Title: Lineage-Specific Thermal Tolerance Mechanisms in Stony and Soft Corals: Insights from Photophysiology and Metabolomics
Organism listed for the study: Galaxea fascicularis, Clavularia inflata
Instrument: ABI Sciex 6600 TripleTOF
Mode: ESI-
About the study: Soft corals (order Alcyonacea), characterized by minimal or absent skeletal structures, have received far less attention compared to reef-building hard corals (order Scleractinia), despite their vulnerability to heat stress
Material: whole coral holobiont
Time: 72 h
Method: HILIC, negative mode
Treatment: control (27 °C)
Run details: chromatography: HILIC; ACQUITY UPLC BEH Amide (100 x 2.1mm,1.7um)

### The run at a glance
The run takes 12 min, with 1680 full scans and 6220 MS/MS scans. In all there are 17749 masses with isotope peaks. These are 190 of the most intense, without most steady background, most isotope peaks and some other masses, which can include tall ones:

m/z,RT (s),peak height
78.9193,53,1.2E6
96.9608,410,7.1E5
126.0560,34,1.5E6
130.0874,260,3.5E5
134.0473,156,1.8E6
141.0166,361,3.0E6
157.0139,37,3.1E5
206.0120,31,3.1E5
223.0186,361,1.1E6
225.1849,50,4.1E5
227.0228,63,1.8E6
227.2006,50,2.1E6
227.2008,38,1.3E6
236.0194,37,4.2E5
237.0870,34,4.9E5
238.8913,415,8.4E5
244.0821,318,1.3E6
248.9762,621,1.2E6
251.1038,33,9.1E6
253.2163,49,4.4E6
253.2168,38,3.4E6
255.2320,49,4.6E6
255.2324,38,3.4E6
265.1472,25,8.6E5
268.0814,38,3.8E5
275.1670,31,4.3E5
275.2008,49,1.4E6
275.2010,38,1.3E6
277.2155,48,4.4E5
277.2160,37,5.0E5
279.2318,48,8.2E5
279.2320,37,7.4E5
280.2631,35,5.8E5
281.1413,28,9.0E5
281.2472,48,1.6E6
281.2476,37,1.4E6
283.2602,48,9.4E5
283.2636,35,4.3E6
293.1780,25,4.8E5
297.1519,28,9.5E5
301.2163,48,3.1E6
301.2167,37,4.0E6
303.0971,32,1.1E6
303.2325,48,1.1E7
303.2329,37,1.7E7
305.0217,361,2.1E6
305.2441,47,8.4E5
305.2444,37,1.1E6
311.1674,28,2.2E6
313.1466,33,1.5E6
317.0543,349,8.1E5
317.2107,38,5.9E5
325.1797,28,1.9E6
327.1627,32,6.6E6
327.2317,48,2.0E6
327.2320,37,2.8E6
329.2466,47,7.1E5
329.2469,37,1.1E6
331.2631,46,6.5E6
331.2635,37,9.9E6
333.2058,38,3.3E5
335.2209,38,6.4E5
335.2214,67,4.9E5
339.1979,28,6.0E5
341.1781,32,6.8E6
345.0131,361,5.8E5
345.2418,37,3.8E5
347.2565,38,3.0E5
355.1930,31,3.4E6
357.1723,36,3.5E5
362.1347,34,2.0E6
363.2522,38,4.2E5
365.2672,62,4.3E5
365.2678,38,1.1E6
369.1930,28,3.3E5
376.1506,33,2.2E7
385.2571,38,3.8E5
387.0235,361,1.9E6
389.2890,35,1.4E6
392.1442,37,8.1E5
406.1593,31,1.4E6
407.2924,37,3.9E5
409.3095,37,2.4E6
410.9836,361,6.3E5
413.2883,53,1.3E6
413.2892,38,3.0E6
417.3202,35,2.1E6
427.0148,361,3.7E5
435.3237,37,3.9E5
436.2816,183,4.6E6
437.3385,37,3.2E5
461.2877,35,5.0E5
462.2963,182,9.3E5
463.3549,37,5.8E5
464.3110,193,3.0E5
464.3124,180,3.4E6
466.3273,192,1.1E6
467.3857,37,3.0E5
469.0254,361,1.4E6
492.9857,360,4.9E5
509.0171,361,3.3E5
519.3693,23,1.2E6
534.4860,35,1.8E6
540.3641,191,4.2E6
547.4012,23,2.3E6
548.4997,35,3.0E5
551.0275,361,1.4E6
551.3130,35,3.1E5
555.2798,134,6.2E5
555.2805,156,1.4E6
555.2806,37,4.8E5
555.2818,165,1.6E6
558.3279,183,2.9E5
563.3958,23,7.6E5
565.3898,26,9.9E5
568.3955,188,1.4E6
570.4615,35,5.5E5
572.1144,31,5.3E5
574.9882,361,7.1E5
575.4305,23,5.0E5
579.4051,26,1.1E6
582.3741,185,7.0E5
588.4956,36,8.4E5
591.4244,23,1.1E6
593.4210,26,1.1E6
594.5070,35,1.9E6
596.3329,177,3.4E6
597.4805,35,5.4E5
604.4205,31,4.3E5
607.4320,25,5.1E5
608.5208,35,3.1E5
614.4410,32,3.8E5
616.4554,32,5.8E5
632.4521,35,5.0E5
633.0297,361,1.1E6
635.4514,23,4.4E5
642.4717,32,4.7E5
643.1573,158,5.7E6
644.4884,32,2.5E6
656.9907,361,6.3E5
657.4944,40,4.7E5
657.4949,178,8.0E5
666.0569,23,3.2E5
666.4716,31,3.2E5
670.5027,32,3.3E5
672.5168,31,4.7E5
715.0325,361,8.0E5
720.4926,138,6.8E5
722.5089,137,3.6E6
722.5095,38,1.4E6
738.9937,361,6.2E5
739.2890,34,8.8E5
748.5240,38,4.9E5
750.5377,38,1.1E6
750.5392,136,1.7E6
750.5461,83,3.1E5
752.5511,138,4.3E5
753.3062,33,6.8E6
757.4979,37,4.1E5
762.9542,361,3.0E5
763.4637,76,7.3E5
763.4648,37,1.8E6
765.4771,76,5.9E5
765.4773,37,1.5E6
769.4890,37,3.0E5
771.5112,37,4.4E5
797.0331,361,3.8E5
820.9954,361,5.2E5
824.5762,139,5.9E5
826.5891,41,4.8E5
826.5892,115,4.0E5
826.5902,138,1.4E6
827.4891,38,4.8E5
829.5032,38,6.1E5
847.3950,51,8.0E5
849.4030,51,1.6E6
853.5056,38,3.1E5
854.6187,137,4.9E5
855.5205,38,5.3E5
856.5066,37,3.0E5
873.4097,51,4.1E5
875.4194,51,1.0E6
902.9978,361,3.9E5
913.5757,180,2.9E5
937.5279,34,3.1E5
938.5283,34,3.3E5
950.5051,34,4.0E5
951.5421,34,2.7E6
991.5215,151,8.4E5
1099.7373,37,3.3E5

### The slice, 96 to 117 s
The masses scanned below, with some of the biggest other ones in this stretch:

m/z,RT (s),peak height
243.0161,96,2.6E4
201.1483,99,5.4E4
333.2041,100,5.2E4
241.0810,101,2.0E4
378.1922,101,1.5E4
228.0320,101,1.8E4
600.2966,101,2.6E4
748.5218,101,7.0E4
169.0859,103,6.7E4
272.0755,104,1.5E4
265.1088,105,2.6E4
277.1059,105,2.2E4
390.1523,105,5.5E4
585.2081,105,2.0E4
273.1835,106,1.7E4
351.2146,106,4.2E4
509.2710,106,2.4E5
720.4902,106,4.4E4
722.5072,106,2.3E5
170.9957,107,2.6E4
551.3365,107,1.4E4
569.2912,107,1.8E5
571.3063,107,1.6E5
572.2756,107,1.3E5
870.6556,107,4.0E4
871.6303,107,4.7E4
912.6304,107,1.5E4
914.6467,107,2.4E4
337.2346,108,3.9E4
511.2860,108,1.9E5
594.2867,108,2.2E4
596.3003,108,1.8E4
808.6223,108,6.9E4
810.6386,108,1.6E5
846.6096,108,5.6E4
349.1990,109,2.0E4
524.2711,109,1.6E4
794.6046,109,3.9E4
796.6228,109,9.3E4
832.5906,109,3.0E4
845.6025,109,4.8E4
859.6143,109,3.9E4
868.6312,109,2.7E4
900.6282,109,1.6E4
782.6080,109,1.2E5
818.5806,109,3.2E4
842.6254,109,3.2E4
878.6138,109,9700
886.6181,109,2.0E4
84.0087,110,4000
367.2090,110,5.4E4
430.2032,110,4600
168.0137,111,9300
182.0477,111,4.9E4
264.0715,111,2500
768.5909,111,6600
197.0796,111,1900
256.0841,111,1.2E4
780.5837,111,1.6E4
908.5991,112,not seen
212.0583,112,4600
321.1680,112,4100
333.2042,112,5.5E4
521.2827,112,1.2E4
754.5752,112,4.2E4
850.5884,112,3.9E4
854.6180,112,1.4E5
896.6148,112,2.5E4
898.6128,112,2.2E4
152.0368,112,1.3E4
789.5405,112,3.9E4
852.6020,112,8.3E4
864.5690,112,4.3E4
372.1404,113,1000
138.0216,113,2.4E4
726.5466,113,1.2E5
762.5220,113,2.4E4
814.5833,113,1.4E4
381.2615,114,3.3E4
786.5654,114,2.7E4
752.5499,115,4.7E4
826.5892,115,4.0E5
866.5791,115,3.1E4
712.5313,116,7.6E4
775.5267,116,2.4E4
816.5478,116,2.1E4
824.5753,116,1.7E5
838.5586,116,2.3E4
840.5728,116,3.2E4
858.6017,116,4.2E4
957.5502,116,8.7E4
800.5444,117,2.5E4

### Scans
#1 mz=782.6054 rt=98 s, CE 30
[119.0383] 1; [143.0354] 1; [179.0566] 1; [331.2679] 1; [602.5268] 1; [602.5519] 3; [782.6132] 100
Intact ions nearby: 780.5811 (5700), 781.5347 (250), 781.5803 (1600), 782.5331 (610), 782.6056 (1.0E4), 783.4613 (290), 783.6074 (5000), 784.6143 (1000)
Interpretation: Probably HexCer 39:2;O3, C45H85NO9, as [M-H]-.
Peak formulas, by exact mass: 143.0354 C6H7O4-; 179.0566 C6H11O6-; 602.5268 C42H68NO-; 602.5519 C39H72NO3-; 782.6132 C45H84NO9- precursor

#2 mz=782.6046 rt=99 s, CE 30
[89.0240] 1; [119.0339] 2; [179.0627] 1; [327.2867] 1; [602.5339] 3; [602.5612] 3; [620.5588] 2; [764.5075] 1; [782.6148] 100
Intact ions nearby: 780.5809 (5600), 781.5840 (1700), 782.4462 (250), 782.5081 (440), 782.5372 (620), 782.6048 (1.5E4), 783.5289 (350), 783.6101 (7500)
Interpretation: Lipid HexCer 39:2;O3 (C45H85NO9, [M-H]-); chains and positions are not fixed.
Peak formulas, by exact mass: 89.0240 C3H5O3-; 119.0339 C4H7O4-; 327.2867 C20H39O3-; 602.5612 C43H72N-; 620.5588 C39H74NO4-; 782.6148 C45H84NO9- precursor

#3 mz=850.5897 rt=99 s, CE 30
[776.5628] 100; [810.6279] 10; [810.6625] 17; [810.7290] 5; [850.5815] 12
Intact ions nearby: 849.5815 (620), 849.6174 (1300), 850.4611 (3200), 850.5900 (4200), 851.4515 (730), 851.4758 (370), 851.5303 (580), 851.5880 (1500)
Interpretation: Ion formula C48H85NO9P-; adduct and structure open. A better scan would help confirm this.

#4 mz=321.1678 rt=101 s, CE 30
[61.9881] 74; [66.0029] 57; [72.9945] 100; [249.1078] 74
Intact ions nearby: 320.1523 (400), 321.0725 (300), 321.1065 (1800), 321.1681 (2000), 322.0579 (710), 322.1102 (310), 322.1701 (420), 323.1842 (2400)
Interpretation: Best ion formula, uncertain: C18H25O5-. This ion alone may not settle the call. Much of the strong signal is not assigned to this ion. The spectrum may be mixed.

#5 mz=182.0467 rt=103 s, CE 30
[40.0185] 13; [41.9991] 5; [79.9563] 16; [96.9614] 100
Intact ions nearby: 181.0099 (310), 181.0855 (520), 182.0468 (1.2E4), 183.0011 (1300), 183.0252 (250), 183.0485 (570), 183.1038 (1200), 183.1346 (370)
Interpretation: Likely formula C5H13NO4S ([M-H]-, ion C5H12NO4S-). Class: Organic sulfuric acids and derivatives.
Peak formulas, by exact mass: 40.0185 C2H2N-; 41.9991 CNO-; 96.9614 HO4S-

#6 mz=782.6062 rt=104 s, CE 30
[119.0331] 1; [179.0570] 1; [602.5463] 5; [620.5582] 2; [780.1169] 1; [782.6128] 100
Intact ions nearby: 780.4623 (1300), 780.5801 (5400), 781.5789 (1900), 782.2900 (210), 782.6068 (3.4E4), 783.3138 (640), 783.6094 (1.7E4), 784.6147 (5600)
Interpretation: Lipid HexCer 39:2;O3 (C45H85NO9, [M-H]-); chains and positions are not fixed.
Peak formulas, by exact mass: 119.0331 C4H7O4-; 179.0570 C6H11O6-; 602.5463 C39H72NO3-; 620.5582 C39H74NO4-; 782.6128 C45H84NO9- precursor

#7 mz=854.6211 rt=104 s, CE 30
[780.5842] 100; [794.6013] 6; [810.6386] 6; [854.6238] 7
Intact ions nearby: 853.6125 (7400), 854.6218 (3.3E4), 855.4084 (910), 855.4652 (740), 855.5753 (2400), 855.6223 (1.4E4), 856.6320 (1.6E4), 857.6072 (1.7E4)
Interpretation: Ion formula C48H89NO9P-; adduct and structure open. Class: Glycerophospholipids.
Peak formulas, by exact mass: 780.5842 C45H83NO7P-; 794.6013 C46H85NO7P-; 810.6386 C47H89NO7P-; 854.6238 C48H89NO9P- precursor

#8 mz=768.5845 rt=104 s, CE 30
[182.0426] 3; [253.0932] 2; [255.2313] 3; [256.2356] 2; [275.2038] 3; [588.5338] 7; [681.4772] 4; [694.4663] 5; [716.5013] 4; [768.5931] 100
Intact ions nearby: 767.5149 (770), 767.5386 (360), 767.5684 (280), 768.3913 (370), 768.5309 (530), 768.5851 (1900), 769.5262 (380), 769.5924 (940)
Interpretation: Best ion formula, uncertain: C44H83NO7P-. This ion alone may not settle the call.
Peak formulas, by exact mass: 255.2313 C16H31O2-; 275.2038 C18H27O2-; 588.5338 C38H70NO3-; 681.4772 C39H70O7P-; 768.5931 C44H83NO7P- precursor

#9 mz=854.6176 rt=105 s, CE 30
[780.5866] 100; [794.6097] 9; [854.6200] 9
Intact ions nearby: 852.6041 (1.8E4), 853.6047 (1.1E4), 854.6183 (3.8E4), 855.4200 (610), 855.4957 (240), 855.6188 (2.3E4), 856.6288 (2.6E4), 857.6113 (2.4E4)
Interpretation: Likely formula C46H86NO7P ([M+CH3COO]-, ion C48H89NO9P-). Class: Glycerophospholipids.
Peak formulas, by exact mass: 780.5866 C45H83NO7P-; 854.6200 C48H89NO9P- precursor

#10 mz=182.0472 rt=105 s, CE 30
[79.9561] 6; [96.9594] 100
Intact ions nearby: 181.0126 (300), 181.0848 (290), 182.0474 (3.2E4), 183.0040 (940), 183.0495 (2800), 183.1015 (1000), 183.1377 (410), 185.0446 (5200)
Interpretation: Likely formula C5H13NO4S ([M-H]-, ion C5H12NO4S-). A better scan would help confirm this.
Peak formulas, by exact mass: 96.9594 HO4S-

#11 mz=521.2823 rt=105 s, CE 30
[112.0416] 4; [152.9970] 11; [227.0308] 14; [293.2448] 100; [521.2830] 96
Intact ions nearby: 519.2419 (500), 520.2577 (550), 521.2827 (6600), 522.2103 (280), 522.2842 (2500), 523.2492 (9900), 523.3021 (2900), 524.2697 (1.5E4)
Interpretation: Likely formula C25H47O9P ([M-H]-, ion C25H46O9P-). Class: Glycerophospholipids.
Peak formulas, by exact mass: 152.9970 C3H6O5P-; 227.0308 C6H12O7P-; 293.2448 C19H33O2-; 521.2830 C25H46O9P- precursor

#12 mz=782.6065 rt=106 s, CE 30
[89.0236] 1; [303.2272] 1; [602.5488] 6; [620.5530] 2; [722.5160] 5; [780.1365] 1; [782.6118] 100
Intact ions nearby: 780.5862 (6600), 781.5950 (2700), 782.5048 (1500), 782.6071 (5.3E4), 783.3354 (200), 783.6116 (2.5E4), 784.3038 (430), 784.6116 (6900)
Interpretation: Likely formula C45H85NO9 ([M-H]-, ion C45H84NO9-). Class: Sphingolipids.
Peak formulas, by exact mass: 89.0236 C3H5O3-; 602.5488 C39H72NO3-; 782.6118 C45H84NO9- precursor

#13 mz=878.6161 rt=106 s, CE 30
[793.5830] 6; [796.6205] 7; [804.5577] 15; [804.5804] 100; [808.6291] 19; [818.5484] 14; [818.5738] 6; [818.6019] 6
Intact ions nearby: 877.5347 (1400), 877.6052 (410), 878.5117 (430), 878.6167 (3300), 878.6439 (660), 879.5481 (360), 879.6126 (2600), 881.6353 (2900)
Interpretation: Best ion formula, uncertain: C48H90NNaO9P-. This ion alone may not settle the call.
Peak formulas, by exact mass: 818.5738 C45H82NNaO8P-; 818.6019 C46H86NNaO7P-

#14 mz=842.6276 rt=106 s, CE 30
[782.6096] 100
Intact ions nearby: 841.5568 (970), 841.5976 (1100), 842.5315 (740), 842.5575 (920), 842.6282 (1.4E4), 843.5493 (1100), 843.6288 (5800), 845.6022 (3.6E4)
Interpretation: Appears at about the same time as scan 1, and together they fit one molecule, C45H85NO9, as [M-H]- there and [M+CH3COO]- here. The ion is then C47H88NO11-.
Peak formulas, by exact mass: 782.6096 C45H84NO9-

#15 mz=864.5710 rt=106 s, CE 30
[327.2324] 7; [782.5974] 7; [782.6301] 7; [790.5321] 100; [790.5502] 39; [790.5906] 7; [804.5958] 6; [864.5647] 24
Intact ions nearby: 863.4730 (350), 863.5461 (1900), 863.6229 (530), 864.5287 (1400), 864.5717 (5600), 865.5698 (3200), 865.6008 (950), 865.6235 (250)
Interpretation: Probably PC 38:6, C46H80NO8P, as [M+CH3COO]-.
Peak formulas, by exact mass: 782.5974 C48H80NO7-; 790.5321 C45H77NO8P-; 864.5647 C48H83NO10P- precursor

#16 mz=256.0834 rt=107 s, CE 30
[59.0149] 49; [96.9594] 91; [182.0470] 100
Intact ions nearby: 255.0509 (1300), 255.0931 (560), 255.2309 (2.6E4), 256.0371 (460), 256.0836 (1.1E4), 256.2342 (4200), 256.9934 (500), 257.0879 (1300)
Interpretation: Low-mass fragments fit 59.0149 C2H3O2-. Tentative formulas, best first: C8H18NO6S-, score 0.30. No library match.

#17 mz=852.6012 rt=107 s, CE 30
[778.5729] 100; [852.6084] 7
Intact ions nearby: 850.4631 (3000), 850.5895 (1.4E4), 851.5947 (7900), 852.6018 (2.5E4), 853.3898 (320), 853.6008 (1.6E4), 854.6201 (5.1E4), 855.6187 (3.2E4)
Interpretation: Best ion formula, uncertain: C48H85NO9P-. Class: Glycerophospholipids. What was isolated is the M+2 isotope of that ion.

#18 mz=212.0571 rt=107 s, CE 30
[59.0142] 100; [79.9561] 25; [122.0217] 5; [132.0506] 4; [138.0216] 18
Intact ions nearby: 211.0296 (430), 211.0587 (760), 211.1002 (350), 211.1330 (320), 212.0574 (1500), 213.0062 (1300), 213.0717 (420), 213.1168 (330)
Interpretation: Low-mass fragments fit 59.0142 C2H3O2-. Tentative formulas, best first: C6H14NO5S-, score 0.37. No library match.

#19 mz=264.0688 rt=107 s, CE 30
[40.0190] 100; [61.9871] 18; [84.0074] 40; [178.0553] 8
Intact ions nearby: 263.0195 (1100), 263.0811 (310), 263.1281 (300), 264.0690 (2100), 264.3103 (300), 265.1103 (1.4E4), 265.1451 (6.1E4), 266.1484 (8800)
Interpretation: Tentative formulas, best first: C13H14NO3S-, score 0.86. Assuming C13H14NO3S-: assigned ions: 84.0074 C3H2NO2-, 40.0190 C2H2N-. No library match.

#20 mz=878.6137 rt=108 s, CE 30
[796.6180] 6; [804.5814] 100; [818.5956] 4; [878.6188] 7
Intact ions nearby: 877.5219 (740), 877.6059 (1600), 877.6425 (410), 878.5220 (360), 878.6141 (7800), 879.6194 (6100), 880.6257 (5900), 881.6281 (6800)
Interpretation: Best ion formula, uncertain: C48H90NNaO9P-. This ion alone may not settle the call.
Peak formulas, by exact mass: 818.5956 C46H86NNaO7P-; 878.6188 C48H90NNaO9P- precursor

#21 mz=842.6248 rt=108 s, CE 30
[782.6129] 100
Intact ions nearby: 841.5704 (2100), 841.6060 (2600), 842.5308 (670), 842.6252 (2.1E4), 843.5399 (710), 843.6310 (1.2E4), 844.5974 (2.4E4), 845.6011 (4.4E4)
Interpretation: Elutes with scan 1, and the two masses fit one molecule, C45H85NO9, as [M-H]- there and [M+CH3COO]- here. That would make the ion C47H88NO11-.
Peak formulas, by exact mass: 782.6129 C45H84NO9-

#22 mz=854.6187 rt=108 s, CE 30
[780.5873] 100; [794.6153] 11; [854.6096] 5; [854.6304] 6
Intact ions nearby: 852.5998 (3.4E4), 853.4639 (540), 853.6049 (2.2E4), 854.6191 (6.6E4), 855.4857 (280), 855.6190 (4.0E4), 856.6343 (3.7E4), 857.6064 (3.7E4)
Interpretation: Likely formula C46H86NO7P ([M+CH3COO]-, ion C48H89NO9P-). Class: Glycerophospholipids.
Peak formulas, by exact mass: 780.5873 C45H83NO7P-; 854.6304 C48H89NO9P- precursor

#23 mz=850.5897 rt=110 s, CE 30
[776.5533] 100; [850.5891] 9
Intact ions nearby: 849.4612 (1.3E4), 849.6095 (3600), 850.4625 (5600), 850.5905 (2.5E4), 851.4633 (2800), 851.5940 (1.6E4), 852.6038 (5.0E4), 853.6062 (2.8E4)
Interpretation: Ion formula C48H85NO9P-; adduct and structure open. Class: Glycerophospholipids.
Peak formulas, by exact mass: 776.5533 C45H79NO7P-; 850.5891 C48H85NO9P- precursor

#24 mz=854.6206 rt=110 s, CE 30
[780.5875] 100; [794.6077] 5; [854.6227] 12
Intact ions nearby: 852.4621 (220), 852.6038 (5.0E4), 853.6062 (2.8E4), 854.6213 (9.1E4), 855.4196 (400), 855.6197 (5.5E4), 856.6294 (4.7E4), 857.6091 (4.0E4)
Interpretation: Ion formula C48H89NO9P-; adduct and structure open. Class: Glycerophospholipids.
Peak formulas, by exact mass: 780.5875 C45H83NO7P-; 794.6077 C46H85NO7P-; 854.6227 C48H89NO9P- precursor

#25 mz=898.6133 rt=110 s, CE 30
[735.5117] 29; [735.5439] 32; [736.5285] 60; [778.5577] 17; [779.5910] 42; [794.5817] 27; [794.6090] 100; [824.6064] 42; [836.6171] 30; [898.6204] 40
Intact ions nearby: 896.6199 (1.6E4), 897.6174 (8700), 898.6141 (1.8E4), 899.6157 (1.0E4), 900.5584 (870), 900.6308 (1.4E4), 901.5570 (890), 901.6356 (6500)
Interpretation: Best ion formula, uncertain: C49H89NO11P-. This ion alone may not settle the call.
Peak formulas, by exact mass: 779.5910 C46H84O7P-; 898.6204 C49H89NO11P- precursor

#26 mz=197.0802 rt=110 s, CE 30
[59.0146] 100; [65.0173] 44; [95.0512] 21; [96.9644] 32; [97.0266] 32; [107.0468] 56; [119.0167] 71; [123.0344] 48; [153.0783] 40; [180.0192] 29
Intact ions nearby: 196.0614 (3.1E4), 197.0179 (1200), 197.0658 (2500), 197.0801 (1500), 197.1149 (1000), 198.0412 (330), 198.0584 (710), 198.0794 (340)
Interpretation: Best ion formula, uncertain: C10H13O4-. Much of the strong signal is not assigned to this ion. The spectrum may be mixed.

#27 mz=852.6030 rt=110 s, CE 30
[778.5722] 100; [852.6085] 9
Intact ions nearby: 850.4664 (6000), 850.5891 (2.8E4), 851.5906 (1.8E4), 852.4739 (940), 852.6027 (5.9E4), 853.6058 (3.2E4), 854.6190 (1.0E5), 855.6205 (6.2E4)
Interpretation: A weak lead: PC O-38:6, C46H82NO7P, [M+CH3COO]-. What was isolated is the M+2 isotope of that ion.

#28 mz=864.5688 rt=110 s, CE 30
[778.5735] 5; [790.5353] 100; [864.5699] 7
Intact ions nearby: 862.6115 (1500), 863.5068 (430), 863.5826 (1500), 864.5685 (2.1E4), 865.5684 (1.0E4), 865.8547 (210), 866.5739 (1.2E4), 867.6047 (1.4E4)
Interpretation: Probably PC 38:6, C46H80NO8P, as [M+CH3COO]-.
Peak formulas, by exact mass: 778.5735 C45H81NO7P-; 790.5353 C45H77NO8P-; 864.5699 C48H83NO10P- precursor

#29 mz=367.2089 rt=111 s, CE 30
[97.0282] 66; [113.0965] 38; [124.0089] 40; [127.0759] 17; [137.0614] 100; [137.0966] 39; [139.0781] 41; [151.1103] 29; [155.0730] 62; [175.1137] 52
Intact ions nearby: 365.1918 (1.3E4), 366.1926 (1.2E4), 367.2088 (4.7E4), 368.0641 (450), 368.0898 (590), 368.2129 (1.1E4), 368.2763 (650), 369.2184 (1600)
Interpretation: Best ion formula, uncertain: C20H31O6-. A better scan would help confirm this.
Peak formulas, by exact mass: 97.0282 C5H5O2-; 113.0965 C7H13O-; 127.0759 C7H11O2-; 137.0614 C8H9O2-; 137.0966 C9H13O-; 175.1137 C12H15O-

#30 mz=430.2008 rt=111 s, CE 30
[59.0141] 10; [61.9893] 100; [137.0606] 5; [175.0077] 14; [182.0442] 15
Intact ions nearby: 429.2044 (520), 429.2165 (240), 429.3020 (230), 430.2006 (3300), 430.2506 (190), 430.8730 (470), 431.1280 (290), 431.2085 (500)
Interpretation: Low-mass fragments fit 59.0141 C2H3O2-. Tentative formulas, best first: C20H32NO9-, score 0.18. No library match.

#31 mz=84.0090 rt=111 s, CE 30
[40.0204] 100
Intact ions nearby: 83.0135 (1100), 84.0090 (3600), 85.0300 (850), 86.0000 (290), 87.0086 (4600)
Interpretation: Ion formula C3H2NO2-; adduct and structure open. May be an in-source fragment.
Peak formulas, by exact mass: 40.0204 C2H2N-

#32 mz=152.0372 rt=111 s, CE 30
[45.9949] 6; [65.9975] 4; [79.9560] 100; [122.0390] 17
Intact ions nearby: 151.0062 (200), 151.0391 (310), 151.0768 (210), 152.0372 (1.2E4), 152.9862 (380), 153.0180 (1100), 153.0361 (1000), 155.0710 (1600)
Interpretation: Best ion formula, uncertain: C4H10NO3S-.
Peak formulas, by exact mass: 65.9975 C3NO-

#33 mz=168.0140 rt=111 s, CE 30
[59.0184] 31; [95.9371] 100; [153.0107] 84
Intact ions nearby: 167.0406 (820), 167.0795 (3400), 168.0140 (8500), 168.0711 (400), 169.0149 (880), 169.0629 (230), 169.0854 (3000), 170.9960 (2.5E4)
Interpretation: Best ion formula, uncertain: C4H8NO4S-. What was isolated is the M+2 isotope of that ion.

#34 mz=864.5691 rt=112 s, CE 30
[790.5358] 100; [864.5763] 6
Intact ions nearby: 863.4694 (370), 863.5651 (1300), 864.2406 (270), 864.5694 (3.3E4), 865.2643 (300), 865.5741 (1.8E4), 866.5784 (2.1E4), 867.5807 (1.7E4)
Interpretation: Best ion formula, uncertain: C48H83NO10P-.
Peak formulas, by exact mass: 790.5358 C45H77NO8P-; 864.5763 C48H83NO10P- precursor

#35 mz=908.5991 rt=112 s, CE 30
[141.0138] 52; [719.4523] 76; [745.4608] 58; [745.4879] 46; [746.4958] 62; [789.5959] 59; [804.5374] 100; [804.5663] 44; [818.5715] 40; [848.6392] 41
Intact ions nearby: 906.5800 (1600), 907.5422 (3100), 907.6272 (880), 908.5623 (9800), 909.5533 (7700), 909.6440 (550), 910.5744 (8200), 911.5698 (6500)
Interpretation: Probably HexCer 40:3;O3, C46H85NO9, as [M+CF3COO]-. This ion alone may not settle the call.

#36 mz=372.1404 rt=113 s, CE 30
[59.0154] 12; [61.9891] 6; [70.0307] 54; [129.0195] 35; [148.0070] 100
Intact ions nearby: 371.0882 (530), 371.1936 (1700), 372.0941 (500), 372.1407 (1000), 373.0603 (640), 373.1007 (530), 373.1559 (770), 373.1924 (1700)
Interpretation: Best ion formula, uncertain: C20H22NO6-. A better scan would help confirm this.
Peak formulas, by exact mass: 59.0154 C2H3O2-; 70.0307 C3H4NO-; 129.0195 C5H5O4-

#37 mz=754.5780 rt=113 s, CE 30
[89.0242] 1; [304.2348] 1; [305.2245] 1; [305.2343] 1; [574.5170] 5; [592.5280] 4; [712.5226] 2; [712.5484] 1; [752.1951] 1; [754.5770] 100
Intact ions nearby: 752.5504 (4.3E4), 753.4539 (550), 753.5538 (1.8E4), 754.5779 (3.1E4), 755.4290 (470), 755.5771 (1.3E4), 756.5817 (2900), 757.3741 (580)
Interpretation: Probably HexCer 37:2;O3, C43H81NO9, as [M-H]-. A better scan would help confirm this.
Peak formulas, by exact mass: 89.0242 C3H5O3-; 305.2245 C23H29-; 305.2343 C16H33O5-; 574.5170 C37H68NO3-; 592.5280 C37H70NO4-; 754.5770 C43H80NO9- precursor

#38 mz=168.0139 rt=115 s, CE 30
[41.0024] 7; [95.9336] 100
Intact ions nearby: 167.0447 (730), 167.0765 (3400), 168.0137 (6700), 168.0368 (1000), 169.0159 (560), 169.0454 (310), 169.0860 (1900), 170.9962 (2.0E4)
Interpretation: Best ion formula, uncertain: C4H8NO4S-. What was isolated is the M+2 isotope of that ion.

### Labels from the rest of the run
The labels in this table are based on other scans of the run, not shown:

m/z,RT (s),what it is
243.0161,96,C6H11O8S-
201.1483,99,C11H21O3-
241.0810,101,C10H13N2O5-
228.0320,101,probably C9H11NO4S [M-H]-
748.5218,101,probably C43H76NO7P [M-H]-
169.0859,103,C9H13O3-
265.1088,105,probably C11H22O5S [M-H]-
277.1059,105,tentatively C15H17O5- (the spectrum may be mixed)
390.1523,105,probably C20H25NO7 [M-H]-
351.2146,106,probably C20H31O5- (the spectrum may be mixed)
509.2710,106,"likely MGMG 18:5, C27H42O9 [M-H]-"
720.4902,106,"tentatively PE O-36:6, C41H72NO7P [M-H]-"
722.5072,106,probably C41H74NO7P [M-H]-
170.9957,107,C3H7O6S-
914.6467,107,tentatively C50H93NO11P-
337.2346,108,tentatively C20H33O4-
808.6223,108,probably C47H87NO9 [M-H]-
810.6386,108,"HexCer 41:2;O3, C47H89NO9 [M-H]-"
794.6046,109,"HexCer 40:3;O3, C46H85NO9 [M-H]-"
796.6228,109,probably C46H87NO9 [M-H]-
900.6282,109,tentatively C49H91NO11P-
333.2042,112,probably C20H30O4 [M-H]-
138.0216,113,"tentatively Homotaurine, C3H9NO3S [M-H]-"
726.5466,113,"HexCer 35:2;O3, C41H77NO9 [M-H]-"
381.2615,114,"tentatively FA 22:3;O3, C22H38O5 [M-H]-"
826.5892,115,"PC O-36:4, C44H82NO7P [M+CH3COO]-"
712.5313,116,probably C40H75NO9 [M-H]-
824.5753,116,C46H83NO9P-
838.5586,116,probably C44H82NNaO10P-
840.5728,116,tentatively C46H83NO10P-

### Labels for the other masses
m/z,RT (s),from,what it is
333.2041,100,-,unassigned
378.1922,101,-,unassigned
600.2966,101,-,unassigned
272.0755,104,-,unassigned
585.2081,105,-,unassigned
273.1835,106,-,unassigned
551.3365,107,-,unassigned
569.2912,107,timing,probably [M+CH3COO]- of the molecule that gives 509.2710 (likely MGMG 18:5)
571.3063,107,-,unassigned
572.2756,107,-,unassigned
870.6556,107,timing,probably [M+CH3COO]- of the molecule that gives 810.6386 (HexCer 41:2;O3)
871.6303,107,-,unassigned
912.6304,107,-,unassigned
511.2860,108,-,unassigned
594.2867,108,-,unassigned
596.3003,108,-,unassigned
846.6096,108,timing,probably [M+Cl]- of the molecule that gives 810.6386 (HexCer 41:2;O3)
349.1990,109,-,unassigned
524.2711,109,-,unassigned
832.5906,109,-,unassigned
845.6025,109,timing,probably [M+NO3]- of the molecule that gives 782.6080 (likely HexCer 39:2;O3)
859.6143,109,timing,probably [M+NO3]- of the molecule that gives 796.6228 (C46H87NO9)
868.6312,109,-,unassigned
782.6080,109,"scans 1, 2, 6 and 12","likely HexCer 39:2;O3, C45H85NO9 [M-H]-"
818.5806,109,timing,probably [M+Cl]- of the molecule that gives 782.6080 (likely HexCer 39:2;O3)
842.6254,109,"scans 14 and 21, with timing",probably [M+CH3COO]- of the molecule that gives 782.6080 (likely HexCer 39:2;O3)
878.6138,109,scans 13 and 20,tentatively C48H90NNaO9P-
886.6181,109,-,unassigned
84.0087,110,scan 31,probably C3H2NO2-
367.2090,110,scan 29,tentatively C20H31O6-
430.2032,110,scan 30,unassigned
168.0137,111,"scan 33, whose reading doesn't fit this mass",unassigned
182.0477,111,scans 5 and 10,probably C5H13NO4S [M-H]-
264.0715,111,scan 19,unassigned
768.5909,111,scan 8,tentatively C44H83NO7P-
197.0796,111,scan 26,tentatively C10H13O4- (the spectrum may be mixed)
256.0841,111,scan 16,unassigned
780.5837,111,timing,probably an in-source fragment of the molecule that gives 854.6180 (C46H86NO7P)
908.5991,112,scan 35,"likely HexCer 40:3;O3, C46H85NO9 [M+CF3COO]- (not in the survey scan, so doubtful)"
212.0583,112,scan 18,unassigned
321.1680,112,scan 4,tentatively C18H25O5- (the spectrum may be mixed)
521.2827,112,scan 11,probably C25H47O9P [M-H]-
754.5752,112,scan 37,"likely HexCer 37:2;O3, C43H81NO9 [M-H]-"
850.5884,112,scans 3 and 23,probably C48H85NO9P-
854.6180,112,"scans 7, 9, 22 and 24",probably C46H86NO7P [M+CH3COO]-
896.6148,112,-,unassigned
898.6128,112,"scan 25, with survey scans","probably an isotope peak of 896.6148, and not the ion that its scan alone suggests"
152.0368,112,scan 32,tentatively C4H10NO3S-
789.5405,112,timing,probably [M+NO3]- of the molecule that gives 726.5466 (HexCer 35:2;O3)
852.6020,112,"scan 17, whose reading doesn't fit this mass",unassigned
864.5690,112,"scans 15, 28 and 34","likely PC 38:6, C46H80NO8P [M+CH3COO]-"
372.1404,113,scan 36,tentatively C20H22NO6-
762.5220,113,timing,probably [M+Cl]- of the molecule that gives 726.5466 (HexCer 35:2;O3)
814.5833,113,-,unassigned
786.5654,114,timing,probably [M+CH3COO]- of the molecule that gives 726.5466 (HexCer 35:2;O3)
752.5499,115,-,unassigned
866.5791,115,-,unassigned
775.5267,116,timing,probably [M+NO3]- of the molecule that gives 712.5313 (C40H75NO9)
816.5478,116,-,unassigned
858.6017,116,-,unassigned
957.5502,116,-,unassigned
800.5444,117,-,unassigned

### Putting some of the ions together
- At 106 s, 2 masses probably come from one molecule, likely MGMG 18:5 (C27H42O9): 509.2710 [M-H]- and 569.2912 [M+CH3COO]-.
- At 108 s, 3 masses probably come from one molecule, HexCer 41:2;O3 (C47H89NO9): 810.6386 [M-H]-, 870.6556 [M+CH3COO]- and 846.6096 [M+Cl]-.
- At 109 s, 2 masses probably come from one molecule, C46H87NO9: 796.6228 [M-H]- and 859.6143 [M+NO3]-.
- At 109 s, 4 masses probably come from one molecule, likely HexCer 39:2;O3 (C45H85NO9): 782.6080 [M-H]-, 842.6254 [M+CH3COO]-, 818.5806 [M+Cl]- and 845.6025 [M+NO3]-.
- At 112 s, 2 masses probably come from one molecule, C46H86NO7P: 854.6180 [M+CH3COO]- and 780.5837 fragment.
- At 113 s, 4 masses probably come from one molecule, HexCer 35:2;O3 (C41H77NO9): 726.5466 [M-H]-, 786.5654 [M+CH3COO]-, 762.5220 [M+Cl]- and 789.5405 [M+NO3]-.
- At 116 s, 2 masses probably come from one molecule, C40H75NO9: 712.5313 [M-H]- and 775.5267 [M+NO3]-.